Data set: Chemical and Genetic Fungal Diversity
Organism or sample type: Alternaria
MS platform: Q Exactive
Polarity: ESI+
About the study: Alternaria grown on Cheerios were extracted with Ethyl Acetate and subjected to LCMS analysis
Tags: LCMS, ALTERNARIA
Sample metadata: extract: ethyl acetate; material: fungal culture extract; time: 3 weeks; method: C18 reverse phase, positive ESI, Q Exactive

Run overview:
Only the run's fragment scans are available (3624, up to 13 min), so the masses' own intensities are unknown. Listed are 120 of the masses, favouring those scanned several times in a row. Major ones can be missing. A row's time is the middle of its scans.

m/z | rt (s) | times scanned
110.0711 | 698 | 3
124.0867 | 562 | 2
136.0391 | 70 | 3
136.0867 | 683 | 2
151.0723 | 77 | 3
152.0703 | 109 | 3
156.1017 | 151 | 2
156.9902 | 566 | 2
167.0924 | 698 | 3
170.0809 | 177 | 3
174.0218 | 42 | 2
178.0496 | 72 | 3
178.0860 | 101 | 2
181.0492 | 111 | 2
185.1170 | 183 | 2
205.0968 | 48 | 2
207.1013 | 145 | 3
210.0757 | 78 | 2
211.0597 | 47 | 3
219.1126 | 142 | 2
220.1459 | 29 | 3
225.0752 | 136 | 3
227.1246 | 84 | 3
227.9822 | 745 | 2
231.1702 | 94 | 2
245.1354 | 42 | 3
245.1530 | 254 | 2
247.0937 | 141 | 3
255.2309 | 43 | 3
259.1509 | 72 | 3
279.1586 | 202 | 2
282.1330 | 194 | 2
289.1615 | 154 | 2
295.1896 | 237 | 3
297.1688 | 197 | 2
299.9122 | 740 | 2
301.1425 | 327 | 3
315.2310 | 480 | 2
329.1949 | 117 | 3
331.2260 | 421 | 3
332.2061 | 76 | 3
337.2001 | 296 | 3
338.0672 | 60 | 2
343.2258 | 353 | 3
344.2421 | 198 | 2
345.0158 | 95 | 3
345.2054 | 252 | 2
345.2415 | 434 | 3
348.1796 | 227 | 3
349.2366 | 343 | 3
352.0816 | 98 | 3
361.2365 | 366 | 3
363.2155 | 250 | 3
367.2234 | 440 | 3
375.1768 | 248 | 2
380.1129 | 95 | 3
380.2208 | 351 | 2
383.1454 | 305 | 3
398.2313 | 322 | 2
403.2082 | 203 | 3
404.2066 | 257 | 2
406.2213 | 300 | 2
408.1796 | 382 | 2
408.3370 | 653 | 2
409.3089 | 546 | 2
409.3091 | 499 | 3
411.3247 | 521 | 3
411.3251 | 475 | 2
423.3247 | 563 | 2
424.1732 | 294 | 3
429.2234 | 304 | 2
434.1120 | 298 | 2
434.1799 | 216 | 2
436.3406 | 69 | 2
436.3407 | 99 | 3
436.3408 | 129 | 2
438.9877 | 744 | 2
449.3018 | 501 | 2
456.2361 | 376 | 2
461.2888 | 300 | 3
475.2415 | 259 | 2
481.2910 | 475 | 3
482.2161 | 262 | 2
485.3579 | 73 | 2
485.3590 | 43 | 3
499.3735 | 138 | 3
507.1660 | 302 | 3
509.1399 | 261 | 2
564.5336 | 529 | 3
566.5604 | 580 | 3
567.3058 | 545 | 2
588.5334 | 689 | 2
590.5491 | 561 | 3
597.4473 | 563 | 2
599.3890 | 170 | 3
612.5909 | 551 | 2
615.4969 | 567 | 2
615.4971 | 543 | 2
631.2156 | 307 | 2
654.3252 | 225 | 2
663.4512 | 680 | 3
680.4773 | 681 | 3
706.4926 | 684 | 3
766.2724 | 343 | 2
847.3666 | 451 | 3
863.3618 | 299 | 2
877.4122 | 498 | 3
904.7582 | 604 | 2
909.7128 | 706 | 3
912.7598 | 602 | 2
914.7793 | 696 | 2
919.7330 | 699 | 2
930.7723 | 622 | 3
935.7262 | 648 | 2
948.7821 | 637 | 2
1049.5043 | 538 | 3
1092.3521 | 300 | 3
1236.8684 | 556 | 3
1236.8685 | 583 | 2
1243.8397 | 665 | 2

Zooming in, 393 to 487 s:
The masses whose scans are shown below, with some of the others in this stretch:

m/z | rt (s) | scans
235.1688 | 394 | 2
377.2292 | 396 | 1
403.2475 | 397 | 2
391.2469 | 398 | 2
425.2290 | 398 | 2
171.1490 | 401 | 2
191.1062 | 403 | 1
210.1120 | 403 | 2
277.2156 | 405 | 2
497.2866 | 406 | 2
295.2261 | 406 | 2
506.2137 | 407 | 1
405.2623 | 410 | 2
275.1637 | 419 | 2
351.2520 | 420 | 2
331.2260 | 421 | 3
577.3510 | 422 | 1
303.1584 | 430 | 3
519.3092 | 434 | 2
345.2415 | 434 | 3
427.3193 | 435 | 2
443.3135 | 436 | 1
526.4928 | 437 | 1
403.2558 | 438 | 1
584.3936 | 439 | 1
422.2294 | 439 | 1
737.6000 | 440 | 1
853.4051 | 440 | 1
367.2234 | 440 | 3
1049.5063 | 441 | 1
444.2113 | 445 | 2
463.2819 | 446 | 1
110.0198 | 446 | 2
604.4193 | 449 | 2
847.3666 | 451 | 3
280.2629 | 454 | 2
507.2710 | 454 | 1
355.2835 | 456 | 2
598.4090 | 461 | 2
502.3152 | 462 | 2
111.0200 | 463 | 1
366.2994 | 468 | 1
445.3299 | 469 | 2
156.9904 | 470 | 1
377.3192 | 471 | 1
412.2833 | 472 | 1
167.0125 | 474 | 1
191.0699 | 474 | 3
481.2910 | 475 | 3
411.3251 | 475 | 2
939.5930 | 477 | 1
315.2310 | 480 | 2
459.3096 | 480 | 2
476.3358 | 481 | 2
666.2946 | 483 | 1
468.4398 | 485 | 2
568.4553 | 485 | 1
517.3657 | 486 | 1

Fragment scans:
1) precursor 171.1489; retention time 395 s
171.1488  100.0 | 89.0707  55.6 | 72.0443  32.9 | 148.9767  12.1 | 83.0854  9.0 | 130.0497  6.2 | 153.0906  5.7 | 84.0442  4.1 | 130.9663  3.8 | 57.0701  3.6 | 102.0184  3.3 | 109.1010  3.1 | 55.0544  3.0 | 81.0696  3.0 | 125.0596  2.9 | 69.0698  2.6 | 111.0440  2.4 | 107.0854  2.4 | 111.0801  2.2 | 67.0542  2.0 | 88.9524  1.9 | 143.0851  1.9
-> [M+H]+ of C9H18N2O; best candidate, uncertain: 3-Cyclohexyl-1,1-dimethylurea, CN(C)C(=O)NC1CCCCC1. (p = 0.59).
Possible structures for C9H18N2O [M+H]+ (probability): 3-Cyclohexyl-1,1-dimethylurea, CN(C)C(=O)NC1CCCCC1 59% | none of these 41%
Peak formulas, by exact mass: m/z 171.1488 C9H19N2O+ precursor | m/z 111.0801 C7H11O+ (C2H8N2 lost) | m/z 109.1010 C8H13+ (CH6N2O lost) | m/z 107.0854 C8H11+ | m/z 89.0707 C3H9N2O+ (C6H10 lost) | m/z 84.0442 C4H6NO+ (C5H13N lost) | m/z 83.0854 C6H11+ (C3H8N2O lost) | m/z 81.0696 C6H9+ (C3H10N2O lost) | m/z 72.0443 C3H6NO+ (C6H13N lost) | m/z 69.0698 C5H9+ | m/z 57.0701 C4H9+ | m/z 55.0544 C4H7+

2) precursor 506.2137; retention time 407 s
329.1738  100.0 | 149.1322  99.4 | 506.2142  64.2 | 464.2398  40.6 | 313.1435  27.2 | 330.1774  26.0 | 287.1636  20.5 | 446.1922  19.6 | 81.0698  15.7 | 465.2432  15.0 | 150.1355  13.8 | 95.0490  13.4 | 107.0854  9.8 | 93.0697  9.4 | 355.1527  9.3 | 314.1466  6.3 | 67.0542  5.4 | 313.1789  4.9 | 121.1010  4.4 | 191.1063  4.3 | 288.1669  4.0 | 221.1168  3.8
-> Ion formula C27H33NNaO7+; adduct and structure open. This ion alone may not settle the call. (p = 0.92).
Peak formulas, by exact mass: m/z 506.2142 C27H33NNaO7+ precursor | m/z 446.1922 C25H29NNaO5+ (C2H4O2 lost) | m/z 355.1527 C21H23O5+ | m/z 329.1738 C20H25O4+ | m/z 313.1789 C20H25O3+ | m/z 313.1435 C19H21O4+ | m/z 287.1636 C18H23O3+ | m/z 191.1063 C12H15O2+ | m/z 149.1322 C11H17+ | m/z 121.1010 C9H13+ | m/z 107.0854 C8H11+ | m/z 95.0490 C6H7O+ | m/z 93.0697 C7H9+ | m/z 81.0698 C6H9+ | m/z 67.0542 C5H7+

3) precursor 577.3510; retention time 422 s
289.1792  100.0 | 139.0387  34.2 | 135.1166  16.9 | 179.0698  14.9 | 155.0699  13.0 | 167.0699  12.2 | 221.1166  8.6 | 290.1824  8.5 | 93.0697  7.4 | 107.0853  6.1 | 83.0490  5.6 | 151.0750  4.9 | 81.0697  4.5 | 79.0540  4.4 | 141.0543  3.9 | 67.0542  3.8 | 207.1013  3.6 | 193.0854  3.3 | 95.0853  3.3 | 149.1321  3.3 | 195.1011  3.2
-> Ion formula C36H49O6+; adduct and structure open. (p = 0.94).
Peak formulas, by exact mass: m/z 289.1792 C18H25O3+ | m/z 221.1166 C13H17O3+ | m/z 179.0698 C10H11O3+ | m/z 167.0699 C9H11O3+ | m/z 155.0699 C8H11O3+ | m/z 151.0750 C9H11O2+ | m/z 139.0387 C7H7O3+ | m/z 135.1166 C10H15+ | m/z 107.0853 C8H11+ | m/z 93.0697 C7H9+ | m/z 83.0490 C5H7O+ | m/z 81.0697 C6H9+ | m/z 79.0540 C6H7+

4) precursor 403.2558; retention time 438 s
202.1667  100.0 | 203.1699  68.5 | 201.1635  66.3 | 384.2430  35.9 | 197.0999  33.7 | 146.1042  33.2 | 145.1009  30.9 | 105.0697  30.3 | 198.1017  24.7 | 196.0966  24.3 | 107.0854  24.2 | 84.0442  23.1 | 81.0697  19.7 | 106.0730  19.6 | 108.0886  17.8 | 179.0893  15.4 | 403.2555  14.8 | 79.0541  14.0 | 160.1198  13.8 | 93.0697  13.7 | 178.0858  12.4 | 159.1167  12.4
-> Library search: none. No confident formula. Fragments with one fitting formula: 159.1167 C12H15+, 145.1009 C11H13+, 107.0854 C8H11+, 105.0697 C8H9+, 93.0697 C7H9+, 84.0442 C4H6NO+, 81.0697 C6H9+, 79.0541 C6H7+. Possible markers: 84.0442 (glutamate or glutamine fragment).

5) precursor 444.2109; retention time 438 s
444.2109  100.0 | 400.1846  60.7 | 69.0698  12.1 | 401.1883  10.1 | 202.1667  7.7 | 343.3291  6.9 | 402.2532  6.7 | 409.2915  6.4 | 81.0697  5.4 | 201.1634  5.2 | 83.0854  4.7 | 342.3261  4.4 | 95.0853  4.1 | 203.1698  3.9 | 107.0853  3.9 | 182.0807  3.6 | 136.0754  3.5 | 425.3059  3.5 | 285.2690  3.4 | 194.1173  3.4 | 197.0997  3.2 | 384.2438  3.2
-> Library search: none. No confident formula. Fragments with one fitting formula: 136.0754 C8H10NO+, 107.0853 C8H11+, 95.0853 C7H11+, 83.0854 C6H11+, 81.0697 C6H9+, 69.0698 C5H9+.

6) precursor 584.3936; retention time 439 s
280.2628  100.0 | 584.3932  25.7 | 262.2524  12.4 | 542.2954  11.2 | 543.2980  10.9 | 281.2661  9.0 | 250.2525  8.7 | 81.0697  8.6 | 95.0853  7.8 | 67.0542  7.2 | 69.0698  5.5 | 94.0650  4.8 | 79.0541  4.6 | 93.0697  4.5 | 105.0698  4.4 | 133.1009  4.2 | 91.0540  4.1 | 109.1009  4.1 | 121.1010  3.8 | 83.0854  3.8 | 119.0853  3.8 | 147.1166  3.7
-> Ion formula C35H54NO6+; adduct and structure open. (p = 0.98).
Peak formulas, by exact mass: m/z 584.3932 C35H54NO6+ precursor | m/z 280.2628 C18H34NO+ | m/z 262.2524 C18H32N+ | m/z 250.2525 C17H32N+ | m/z 133.1009 C10H13+ | m/z 109.1009 C8H13+ | m/z 105.0698 C8H9+ | m/z 95.0853 C7H11+ | m/z 94.0650 C6H8N+ | m/z 93.0697 C7H9+ | m/z 91.0540 C7H7+ | m/z 81.0697 C6H9+ | m/z 79.0541 C6H7+ | m/z 69.0698 C5H9+ | m/z 67.0542 C5H7+

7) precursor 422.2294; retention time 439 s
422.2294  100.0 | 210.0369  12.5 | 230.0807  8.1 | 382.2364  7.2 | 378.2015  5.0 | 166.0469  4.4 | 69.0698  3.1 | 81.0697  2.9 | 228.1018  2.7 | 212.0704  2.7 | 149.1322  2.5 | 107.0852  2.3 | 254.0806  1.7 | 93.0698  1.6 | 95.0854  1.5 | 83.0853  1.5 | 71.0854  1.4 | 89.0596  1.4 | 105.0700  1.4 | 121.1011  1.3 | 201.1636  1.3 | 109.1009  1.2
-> Best ion formula, uncertain: C24H33NNaO4+. A better scan would help confirm this. (p = 0.79).
Peak formulas, by exact mass: m/z 422.2294 C24H33NNaO4+ precursor | m/z 382.2364 C24H32NO3+ (HNaO lost) | m/z 254.0806 C15H12NO3+ | m/z 230.0807 C13H12NO3+ | m/z 228.1018 C14H14NO2+ | m/z 212.0704 C13H10NO2+ | m/z 201.1636 C15H21+ | m/z 166.0469 C6H9NNaO3+ | m/z 149.1322 C11H17+ | m/z 121.1011 C9H13+ | m/z 109.1009 C8H13+ | m/z 107.0852 C8H11+ | m/z 105.0700 C8H9+ | m/z 95.0854 C7H11+ | m/z 93.0698 C7H9+ | m/z 83.0853 C6H11+ | m/z 81.0697 C6H9+ | m/z 71.0854 C5H11+ | m/z 69.0698 C5H9+

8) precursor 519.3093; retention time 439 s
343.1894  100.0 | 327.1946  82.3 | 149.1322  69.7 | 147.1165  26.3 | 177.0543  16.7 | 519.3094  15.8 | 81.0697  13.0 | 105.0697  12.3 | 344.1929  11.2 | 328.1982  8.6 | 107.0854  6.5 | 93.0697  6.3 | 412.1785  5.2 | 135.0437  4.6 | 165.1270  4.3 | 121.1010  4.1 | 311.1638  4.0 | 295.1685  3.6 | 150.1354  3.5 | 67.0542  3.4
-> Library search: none. Tentative formulas, best first: C33H43O5+ 0.64; C25H47N2O7S+ 0.13. Under C33H43O5+: assigned ions: 343.1894 C21H27O4+, 327.1946 C21H27O3+, 177.0543 C10H9O3+, 165.1270 C11H17O+, 149.1322 C11H17+, 147.1165 C11H15+, 135.0437 C8H7O2+, 121.1010 C9H13+, 107.0854 C8H11+, 105.0697 C8H9+, 93.0697 C7H9+, 81.0697 C6H9+.

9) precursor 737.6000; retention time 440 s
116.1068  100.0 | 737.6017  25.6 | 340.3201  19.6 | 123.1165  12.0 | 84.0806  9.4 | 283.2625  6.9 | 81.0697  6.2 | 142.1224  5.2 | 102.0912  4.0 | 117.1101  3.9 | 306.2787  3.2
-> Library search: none. Tentative formulas, best first: C43H81N2O7+ 0.11. Fragments with one fitting formula: 142.1224 C8H16NO+, 123.1165 C9H15+, 116.1068 C6H14NO+, 84.0806 C5H10N+, 81.0697 C6H9+.

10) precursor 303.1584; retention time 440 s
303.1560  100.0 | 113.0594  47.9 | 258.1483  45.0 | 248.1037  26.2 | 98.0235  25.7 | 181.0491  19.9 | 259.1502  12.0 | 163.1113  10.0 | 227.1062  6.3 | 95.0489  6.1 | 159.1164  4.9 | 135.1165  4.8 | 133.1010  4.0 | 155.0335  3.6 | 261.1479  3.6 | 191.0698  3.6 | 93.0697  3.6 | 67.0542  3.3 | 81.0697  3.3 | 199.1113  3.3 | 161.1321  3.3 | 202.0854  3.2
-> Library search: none. No confident formula. Fragments with one fitting formula: 163.1113 C11H15O+, 161.1321 C12H17+, 159.1164 C12H15+, 155.0335 C7H7O4+, 135.1165 C10H15+, 133.1010 C10H13+, 113.0594 C6H9O2+, 98.0235 C4H4NO2+, 95.0489 C6H7O+, 93.0697 C7H9+, 81.0697 C6H9+, 67.0542 C5H7+.

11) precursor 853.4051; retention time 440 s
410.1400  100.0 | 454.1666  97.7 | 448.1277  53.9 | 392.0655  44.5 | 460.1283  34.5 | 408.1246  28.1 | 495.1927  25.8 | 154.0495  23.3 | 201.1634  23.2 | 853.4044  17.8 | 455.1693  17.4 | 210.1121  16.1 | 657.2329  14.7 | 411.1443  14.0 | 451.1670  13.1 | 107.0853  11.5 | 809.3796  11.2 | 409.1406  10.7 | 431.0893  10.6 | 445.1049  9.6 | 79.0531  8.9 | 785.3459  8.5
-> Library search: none. No confident formula. Fragments with one fitting formula: 154.0495 C7H8NO3+, 107.0853 C8H11+.

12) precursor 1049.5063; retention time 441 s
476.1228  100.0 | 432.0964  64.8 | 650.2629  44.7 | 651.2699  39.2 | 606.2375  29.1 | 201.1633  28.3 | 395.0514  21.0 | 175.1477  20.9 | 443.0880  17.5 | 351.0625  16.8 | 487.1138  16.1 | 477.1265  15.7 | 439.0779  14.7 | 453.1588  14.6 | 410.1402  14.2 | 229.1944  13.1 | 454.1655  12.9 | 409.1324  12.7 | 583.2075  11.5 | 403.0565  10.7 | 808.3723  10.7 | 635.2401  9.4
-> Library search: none. No confident formula.

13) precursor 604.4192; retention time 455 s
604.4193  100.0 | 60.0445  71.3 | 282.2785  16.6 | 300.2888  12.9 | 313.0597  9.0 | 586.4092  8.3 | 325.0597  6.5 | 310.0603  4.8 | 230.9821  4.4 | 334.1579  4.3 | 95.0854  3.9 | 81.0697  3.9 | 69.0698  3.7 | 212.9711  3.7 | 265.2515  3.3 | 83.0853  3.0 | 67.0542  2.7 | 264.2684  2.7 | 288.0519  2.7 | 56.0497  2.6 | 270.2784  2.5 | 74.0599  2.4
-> Best ion formula, uncertain: C35H58NO7+. (p = 0.61).
Peak formulas, by exact mass: m/z 604.4193 C35H58NO7+ precursor | m/z 586.4092 C35H56NO6+ (H2O lost) | m/z 300.2888 C18H38NO2+ | m/z 282.2785 C18H36NO+ | m/z 265.2515 C18H33O+ | m/z 95.0854 C7H11+ | m/z 83.0853 C6H11+ | m/z 81.0697 C6H9+ | m/z 69.0698 C5H9+ | m/z 60.0445 C2H6NO+

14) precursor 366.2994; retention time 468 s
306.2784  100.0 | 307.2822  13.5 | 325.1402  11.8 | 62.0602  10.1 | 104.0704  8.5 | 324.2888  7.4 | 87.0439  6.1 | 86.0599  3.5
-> Ion C22H40NO3+, likely [M+H]+ of C22H39NO3; structure open. (p = 0.84).
Possible structures for C22H39NO3 [M+H]+ (probability): CCCCCC=CCC=CCCCCCCCC(=O)NCCOC(C)=O (in silico) 22% | none of these 78%
Peak formulas, by exact mass: m/z 324.2888 C20H38NO2+ (C2H2O lost) | m/z 306.2784 C20H36NO+ (C2H4O2 lost) | m/z 104.0704 C4H10NO2+ | m/z 87.0439 C4H7O2+ | m/z 62.0602 C2H8NO+

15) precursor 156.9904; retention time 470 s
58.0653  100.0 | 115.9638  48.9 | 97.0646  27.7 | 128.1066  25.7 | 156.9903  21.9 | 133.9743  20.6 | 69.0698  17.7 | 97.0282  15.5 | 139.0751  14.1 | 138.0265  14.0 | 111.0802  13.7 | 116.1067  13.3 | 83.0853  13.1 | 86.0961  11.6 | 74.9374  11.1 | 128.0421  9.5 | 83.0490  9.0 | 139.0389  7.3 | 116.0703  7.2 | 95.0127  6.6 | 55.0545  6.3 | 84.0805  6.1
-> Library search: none. No confident formula.

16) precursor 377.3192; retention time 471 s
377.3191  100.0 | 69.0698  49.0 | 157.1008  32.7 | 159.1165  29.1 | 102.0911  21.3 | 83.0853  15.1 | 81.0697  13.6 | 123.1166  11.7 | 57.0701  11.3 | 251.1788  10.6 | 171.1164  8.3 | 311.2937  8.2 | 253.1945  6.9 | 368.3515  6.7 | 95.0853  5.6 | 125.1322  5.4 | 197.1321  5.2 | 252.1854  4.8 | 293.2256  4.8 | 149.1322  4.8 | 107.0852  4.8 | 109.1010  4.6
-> Ion C28H41+, likely [M+H-2H2O]+ of C28H44O2; structure open. (p = 0.80).
Possible structures for C28H44O2 [M+H-2H2O]+ (probability): 5,6-Epoxyergosterol, CC(C)C(C)C=CC(C)C1CCC2C3=CC4OC45CC(O)CCC5(C)C3CCC21C 10% | CC(C)C(C)C=CC(C)C1CCC2C3=CCC4(O)CC(O)CCC4(C)C3=CCC21C (in silico) 4% | CC(C)C(C)C=CC(C)C1CCC2C3=CC(O)C4=CC(O)CCC4(C)C3CCC21C (in silico) 4% | none of these 82%
Peak formulas, by exact mass: m/z 377.3191 C28H41+ precursor | m/z 293.2256 C22H29+ (C6H12 lost) | m/z 253.1945 C19H25+ | m/z 251.1788 C19H23+ | m/z 197.1321 C15H17+ | m/z 171.1164 C13H15+ | m/z 159.1165 C12H15+ | m/z 157.1008 C12H13+ | m/z 149.1322 C11H17+ | m/z 125.1322 C9H17+ | m/z 123.1166 C9H15+ | m/z 109.1010 C8H13+ | m/z 107.0852 C8H11+ | m/z 95.0853 C7H11+ | m/z 83.0853 C6H11+ | m/z 81.0697 C6H9+ | m/z 69.0698 C5H9+ | m/z 57.0701 C4H9+

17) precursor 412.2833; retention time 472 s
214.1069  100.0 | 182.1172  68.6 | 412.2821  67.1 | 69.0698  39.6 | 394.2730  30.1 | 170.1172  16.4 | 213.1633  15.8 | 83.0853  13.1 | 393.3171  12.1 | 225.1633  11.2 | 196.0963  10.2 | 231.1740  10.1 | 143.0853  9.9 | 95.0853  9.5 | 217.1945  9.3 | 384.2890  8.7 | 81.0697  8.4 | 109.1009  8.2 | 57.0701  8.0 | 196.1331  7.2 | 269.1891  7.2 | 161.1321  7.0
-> Ion formula C26H38NO3+; adduct and structure open. (p = 0.99).
Peak formulas, by exact mass: m/z 412.2821 C26H38NO3+ precursor | m/z 394.2730 C26H36NO2+ (H2O lost) | m/z 384.2890 C25H38NO2+ (CO lost) | m/z 269.1891 C19H25O+ | m/z 231.1740 C16H23O+ | m/z 225.1633 C17H21+ | m/z 217.1945 C16H25+ | m/z 213.1633 C16H21+ | m/z 196.1331 C11H18NO2+ | m/z 196.0963 C10H14NO3+ | m/z 182.1172 C10H16NO2+ | m/z 170.1172 C9H16NO2+ | m/z 161.1321 C12H17+ | m/z 143.0853 C11H11+ | m/z 109.1009 C8H13+ | m/z 95.0853 C7H11+ | m/z 83.0853 C6H11+ | m/z 81.0697 C6H9+ | m/z 69.0698 C5H9+ | m/z 57.0701 C4H9+

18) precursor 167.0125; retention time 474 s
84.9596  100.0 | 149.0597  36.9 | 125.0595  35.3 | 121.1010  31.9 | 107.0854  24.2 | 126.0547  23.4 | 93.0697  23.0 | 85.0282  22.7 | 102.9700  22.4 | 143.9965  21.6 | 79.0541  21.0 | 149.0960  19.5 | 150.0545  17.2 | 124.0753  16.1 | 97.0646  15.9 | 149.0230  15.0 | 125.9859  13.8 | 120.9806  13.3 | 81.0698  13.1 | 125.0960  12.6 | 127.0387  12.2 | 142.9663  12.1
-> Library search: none. No confident formula.

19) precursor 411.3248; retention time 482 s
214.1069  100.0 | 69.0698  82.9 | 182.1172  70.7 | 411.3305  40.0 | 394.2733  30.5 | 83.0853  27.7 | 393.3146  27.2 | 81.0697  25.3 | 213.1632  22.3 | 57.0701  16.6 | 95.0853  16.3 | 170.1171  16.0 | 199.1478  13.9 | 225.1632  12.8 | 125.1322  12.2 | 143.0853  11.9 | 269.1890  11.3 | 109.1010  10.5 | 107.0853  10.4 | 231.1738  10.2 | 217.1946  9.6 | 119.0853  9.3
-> Ion formula C28H43O2+; adduct and structure open. A better scan would help confirm this. (p = 0.92).
Peak formulas, by exact mass: m/z 393.3146 C28H41O+ (H2O lost) | m/z 269.1890 C19H25O+ | m/z 231.1738 C16H23O+ | m/z 225.1632 C17H21+ | m/z 217.1946 C16H25+ | m/z 213.1632 C16H21+ | m/z 199.1478 C15H19+ | m/z 143.0853 C11H11+ | m/z 125.1322 C9H17+ | m/z 119.0853 C9H11+ | m/z 109.1010 C8H13+ | m/z 107.0853 C8H11+ | m/z 95.0853 C7H11+ | m/z 83.0853 C6H11+ | m/z 81.0697 C6H9+ | m/z 69.0698 C5H9+ | m/z 57.0701 C4H9+

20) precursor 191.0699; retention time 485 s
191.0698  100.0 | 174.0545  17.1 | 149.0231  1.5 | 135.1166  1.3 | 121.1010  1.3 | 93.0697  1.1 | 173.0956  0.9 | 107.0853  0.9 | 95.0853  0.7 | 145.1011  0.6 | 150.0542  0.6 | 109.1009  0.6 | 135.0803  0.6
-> Reads as calcium adduct ion (CaC5H15N2O3+). (p = 0.57)

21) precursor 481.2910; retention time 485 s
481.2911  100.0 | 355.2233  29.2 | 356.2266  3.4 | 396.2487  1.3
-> Ion C28H42NaO5+, likely [M+Na]+ of C28H42O5; structure open. (p = 0.84).
Peak formulas, by exact mass: m/z 481.2911 C28H42NaO5+ precursor | m/z 355.2233 C21H32NaO3+

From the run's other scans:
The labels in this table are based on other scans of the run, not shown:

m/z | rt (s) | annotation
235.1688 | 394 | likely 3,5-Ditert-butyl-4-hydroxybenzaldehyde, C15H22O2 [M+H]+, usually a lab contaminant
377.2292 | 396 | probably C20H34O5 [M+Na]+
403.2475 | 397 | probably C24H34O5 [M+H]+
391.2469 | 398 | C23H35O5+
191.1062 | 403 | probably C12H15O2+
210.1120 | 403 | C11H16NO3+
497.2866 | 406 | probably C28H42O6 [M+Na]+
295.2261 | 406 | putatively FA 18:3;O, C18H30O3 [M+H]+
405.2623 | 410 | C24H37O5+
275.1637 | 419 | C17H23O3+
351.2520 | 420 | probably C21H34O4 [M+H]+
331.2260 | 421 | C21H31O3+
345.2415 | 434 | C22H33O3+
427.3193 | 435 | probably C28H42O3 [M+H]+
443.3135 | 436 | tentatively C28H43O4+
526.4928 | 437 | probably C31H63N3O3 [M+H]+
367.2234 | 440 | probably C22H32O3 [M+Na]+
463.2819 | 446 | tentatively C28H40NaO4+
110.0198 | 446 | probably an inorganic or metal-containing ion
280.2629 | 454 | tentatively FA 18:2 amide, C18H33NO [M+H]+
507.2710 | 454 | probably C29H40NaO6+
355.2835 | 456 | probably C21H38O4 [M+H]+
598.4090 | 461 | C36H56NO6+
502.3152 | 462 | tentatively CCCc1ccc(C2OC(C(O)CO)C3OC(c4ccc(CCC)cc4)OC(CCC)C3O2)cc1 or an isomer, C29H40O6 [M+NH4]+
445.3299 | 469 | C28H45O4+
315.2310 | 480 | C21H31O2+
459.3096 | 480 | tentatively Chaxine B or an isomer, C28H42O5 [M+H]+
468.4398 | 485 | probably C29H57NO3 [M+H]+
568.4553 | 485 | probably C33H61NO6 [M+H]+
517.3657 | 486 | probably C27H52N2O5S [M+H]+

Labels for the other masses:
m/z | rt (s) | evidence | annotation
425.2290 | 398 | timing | probably [M+Na]+ of the molecule that gives 403.2475 (C24H34O5)
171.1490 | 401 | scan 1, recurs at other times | tentatively 3-Cyclohexyl-1,1-dimethylurea, C9H18N2O [M+H]+ (perhaps background, or a peak's tail)
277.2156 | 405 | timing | probably [M+H-H2O]+ of the molecule that gives 295.2261 (putatively FA 18:3;O)
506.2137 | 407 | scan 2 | probably C27H33NNaO7+
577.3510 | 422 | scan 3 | C36H49O6+
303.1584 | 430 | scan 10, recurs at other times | no label (perhaps background, or a peak's tail)
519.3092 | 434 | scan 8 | no label
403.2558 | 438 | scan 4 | no label
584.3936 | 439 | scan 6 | C35H54NO6+
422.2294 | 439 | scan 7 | tentatively C24H33NNaO4+
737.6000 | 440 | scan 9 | no label
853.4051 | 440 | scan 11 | no label
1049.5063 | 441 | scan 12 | no label
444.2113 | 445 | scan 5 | no label
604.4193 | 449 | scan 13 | tentatively C35H58NO7+
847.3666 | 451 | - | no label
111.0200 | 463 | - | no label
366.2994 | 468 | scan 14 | probably C22H39NO3 [M+H]+
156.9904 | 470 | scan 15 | no label
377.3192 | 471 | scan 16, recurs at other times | probably C28H44O2 [M+H-2H2O]+ (perhaps background, or a peak's tail)
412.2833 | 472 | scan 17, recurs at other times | C26H38NO3+ (perhaps background, or a peak's tail)
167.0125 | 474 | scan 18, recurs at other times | no label (perhaps background, or a peak's tail)
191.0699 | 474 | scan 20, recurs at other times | probably a calcium adduct ion (perhaps background, or a peak's tail)
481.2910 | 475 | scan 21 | probably C28H42O5 [M+Na]+
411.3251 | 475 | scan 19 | probably C28H43O2+
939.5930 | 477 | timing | probably [2M+Na]+ of the molecule that gives 459.3096 (tentatively Chaxine B or an isomer)
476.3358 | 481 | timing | probably [M+NH4]+ of the molecule that gives 459.3096 (tentatively Chaxine B or an isomer)
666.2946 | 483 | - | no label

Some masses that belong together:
- At 397 s, 2 masses probably come from one molecule, C24H34O5: 403.2475 [M+H]+ and 425.2290 [M+Na]+.
- At 406 s, 2 masses probably come from one molecule, putatively FA 18:3;O (C18H30O3): 295.2261 [M+H]+ and 277.2156 [M+H-H2O]+.
- At 480 s, 3 masses probably come from one molecule, tentatively Chaxine B or an isomer (C28H42O5): 459.3096 [M+H]+, 476.3358 [M+NH4]+ and 939.5930 [2M+Na]+.